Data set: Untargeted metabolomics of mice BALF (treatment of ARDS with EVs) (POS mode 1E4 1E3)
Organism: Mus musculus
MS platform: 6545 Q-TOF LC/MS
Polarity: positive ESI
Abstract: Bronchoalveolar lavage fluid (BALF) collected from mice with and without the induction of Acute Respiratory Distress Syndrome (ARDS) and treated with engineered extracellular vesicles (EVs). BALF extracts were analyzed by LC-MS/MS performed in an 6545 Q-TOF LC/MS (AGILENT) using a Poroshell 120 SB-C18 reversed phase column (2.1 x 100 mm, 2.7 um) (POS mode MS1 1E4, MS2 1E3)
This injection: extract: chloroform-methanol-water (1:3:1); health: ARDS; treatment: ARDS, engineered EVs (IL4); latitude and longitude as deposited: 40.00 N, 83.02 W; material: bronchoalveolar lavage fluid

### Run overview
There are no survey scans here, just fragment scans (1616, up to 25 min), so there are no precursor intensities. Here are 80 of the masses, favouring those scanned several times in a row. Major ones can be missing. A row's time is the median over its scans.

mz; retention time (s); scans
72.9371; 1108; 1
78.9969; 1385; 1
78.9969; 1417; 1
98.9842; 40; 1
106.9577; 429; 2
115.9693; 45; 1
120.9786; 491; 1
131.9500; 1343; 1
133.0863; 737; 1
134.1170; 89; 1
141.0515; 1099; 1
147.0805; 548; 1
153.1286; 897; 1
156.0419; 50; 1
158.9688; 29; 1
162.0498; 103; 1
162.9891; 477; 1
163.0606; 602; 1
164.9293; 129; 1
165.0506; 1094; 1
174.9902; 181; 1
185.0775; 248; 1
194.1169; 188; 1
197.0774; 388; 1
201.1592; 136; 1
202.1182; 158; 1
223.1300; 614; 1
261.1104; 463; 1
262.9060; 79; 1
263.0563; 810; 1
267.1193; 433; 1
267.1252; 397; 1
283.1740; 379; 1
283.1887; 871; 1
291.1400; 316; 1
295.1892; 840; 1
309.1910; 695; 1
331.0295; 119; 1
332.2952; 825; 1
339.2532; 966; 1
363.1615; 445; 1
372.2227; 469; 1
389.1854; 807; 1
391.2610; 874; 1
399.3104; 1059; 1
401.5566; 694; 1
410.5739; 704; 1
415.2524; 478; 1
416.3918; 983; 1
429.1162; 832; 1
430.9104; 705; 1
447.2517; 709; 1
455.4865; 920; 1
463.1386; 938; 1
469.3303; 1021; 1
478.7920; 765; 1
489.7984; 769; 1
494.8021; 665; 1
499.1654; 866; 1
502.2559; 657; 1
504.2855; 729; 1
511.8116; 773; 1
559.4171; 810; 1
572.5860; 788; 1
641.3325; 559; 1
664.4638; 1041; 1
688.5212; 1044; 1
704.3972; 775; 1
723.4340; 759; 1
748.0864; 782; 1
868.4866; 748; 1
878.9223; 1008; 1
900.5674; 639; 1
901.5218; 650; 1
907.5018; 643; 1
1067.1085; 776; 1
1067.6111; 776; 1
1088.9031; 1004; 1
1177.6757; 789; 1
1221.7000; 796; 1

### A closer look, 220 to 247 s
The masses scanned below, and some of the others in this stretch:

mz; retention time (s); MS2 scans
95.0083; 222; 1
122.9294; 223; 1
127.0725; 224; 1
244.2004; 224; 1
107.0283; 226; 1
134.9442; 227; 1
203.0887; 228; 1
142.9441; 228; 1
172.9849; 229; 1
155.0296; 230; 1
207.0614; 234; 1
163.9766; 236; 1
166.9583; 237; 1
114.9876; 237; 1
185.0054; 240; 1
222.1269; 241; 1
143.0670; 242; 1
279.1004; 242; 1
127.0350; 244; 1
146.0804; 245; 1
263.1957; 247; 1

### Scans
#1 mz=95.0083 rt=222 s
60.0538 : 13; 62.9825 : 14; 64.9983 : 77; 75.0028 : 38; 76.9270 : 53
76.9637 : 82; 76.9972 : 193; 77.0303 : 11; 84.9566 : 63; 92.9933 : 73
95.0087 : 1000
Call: Mass differences fit H2O to 76.9972, HF to 75.0028, CH2O to 64.9983. No formula scored well. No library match.

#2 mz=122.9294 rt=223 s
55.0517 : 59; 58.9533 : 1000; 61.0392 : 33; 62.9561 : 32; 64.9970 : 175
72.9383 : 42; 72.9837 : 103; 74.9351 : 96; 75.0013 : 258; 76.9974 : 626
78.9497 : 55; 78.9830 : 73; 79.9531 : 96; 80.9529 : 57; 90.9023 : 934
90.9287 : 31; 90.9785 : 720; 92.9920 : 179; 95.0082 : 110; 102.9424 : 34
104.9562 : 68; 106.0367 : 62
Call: Reads as inorganic or metal-containing ion.

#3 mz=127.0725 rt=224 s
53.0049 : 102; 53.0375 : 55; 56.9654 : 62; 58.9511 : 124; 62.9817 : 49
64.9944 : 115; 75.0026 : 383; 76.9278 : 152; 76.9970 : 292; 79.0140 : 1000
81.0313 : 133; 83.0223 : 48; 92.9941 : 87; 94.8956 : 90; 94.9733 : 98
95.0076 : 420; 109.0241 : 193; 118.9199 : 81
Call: Ion formula probably C5H12NaO2+. This ion alone may not settle the call. Much of the strong signal is not assigned to this ion.

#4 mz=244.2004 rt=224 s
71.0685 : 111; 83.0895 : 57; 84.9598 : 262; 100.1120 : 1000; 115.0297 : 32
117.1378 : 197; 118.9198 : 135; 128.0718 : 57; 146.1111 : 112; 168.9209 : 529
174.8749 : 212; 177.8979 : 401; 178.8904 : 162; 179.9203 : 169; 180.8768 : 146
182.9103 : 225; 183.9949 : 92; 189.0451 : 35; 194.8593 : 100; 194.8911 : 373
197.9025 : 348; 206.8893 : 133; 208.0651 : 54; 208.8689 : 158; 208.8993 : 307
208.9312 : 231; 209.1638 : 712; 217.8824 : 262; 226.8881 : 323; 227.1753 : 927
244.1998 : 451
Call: Ion formula probably C12H26N3O2+. Much of the strong signal is not assigned to this ion.

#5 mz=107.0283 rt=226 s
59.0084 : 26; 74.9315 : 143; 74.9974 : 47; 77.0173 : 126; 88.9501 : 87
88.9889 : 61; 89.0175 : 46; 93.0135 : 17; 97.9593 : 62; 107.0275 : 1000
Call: Mass differences fit H2O to 89.0175, CH2O to 77.0173. No formula scored well. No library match.

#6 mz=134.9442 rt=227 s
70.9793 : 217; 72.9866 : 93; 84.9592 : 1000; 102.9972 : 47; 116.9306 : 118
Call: Reads as inorganic or metal-containing ion.

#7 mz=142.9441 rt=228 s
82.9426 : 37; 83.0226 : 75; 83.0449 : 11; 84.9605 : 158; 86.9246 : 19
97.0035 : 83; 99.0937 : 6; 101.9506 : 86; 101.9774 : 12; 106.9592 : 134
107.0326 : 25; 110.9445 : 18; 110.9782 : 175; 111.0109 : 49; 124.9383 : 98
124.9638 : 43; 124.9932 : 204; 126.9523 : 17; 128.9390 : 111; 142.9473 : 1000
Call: No formula scored well. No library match.

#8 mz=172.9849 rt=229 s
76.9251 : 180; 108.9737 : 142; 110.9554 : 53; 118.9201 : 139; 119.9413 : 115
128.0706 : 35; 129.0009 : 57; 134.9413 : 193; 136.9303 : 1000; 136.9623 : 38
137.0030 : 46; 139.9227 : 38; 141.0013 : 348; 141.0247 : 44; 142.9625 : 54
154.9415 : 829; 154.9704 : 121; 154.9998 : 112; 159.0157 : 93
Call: Reads as inorganic or metal-containing ion.

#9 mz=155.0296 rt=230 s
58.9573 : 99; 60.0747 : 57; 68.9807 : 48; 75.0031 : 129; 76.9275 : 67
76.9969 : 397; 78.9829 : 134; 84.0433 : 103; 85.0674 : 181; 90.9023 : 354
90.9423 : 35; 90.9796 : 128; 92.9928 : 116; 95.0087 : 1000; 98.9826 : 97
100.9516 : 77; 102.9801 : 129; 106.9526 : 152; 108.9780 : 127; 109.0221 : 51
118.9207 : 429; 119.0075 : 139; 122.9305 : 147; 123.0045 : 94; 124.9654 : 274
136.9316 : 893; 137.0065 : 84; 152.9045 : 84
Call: Reads as inorganic or metal-containing ion. A better scan would help confirm this.

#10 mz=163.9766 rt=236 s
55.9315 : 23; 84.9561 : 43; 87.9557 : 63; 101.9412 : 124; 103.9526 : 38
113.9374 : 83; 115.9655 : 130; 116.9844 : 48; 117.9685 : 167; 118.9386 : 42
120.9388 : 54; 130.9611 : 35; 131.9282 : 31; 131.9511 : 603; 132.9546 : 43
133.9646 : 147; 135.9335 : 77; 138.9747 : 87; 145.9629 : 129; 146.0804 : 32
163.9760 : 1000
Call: Reads as inorganic or metal-containing ion. A better scan would help confirm this.

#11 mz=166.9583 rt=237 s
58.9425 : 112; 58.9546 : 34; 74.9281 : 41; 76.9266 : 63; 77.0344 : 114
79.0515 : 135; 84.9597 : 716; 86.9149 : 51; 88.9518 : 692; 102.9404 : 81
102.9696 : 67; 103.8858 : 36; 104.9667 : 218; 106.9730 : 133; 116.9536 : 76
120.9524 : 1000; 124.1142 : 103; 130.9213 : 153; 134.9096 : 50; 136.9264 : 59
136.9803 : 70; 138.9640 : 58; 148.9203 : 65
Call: Reads as inorganic or metal-containing ion.

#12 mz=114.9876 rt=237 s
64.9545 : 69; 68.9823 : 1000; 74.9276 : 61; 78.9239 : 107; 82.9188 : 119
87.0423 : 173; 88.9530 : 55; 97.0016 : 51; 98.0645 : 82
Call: Reads as inorganic or metal-containing ion.

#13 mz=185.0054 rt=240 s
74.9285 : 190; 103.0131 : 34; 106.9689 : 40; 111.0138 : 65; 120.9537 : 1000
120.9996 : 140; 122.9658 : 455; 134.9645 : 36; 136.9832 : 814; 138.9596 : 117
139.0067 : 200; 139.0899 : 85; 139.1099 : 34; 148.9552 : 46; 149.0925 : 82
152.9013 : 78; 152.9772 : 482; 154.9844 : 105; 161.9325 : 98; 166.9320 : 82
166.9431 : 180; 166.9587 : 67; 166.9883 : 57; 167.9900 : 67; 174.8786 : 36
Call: Reads as inorganic or metal-containing ion.

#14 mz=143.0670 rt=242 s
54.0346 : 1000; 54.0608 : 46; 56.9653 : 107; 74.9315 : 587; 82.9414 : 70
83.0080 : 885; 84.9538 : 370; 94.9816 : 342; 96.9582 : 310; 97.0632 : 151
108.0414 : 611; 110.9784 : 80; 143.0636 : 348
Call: Ion formula probably C3H7N6O+. Much of the strong signal is not assigned to this ion.

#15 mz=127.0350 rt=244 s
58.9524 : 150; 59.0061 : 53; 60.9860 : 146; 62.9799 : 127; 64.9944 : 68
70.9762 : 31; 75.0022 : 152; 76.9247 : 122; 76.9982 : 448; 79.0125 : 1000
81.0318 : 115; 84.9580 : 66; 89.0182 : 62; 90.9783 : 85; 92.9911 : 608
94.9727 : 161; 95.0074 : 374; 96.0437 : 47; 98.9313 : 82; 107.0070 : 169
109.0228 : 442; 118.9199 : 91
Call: Likely magnesium adduct ion: MgC3H7N2O2+.

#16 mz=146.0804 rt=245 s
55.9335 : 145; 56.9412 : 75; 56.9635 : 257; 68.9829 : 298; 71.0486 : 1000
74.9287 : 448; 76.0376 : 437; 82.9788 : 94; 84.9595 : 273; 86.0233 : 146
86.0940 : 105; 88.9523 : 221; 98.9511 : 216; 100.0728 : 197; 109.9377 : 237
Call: C6H12NO3+; most likely C6H11NO3 as [M+H]+. No structure assigned. Much of the strong signal is not assigned to this ion.

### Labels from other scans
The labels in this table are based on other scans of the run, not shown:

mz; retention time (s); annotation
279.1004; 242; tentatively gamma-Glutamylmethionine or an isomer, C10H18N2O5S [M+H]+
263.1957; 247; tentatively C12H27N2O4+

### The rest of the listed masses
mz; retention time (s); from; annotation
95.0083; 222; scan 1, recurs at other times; not assigned (perhaps background, or a peak's tail)
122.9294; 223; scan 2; probably an inorganic or metal-containing ion
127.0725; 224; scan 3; tentatively C5H12NaO2+ (the spectrum may be mixed)
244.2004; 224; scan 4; tentatively C12H26N3O2+ (the spectrum may be mixed)
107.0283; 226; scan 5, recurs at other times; not assigned (perhaps background, or a peak's tail)
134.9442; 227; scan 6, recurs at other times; probably an inorganic or metal-containing ion (perhaps background, or a peak's tail)
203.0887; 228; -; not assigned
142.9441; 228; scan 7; not assigned
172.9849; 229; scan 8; probably an inorganic or metal-containing ion
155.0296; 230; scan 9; probably an inorganic or metal-containing ion
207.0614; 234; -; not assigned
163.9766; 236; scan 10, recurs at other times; probably an inorganic or metal-containing ion (perhaps background, or a peak's tail)
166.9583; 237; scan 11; probably an inorganic or metal-containing ion
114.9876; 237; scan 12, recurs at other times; probably an inorganic or metal-containing ion (perhaps background, or a peak's tail)
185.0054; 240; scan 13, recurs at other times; probably an inorganic or metal-containing ion (perhaps background, or a peak's tail)
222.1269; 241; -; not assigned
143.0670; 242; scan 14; tentatively C3H7N6O+ (the spectrum may be mixed)
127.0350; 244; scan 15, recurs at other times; probably a magnesium adduct ion (perhaps background, or a peak's tail)
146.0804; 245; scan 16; probably C6H11NO3 [M+H]+ (the spectrum may be mixed)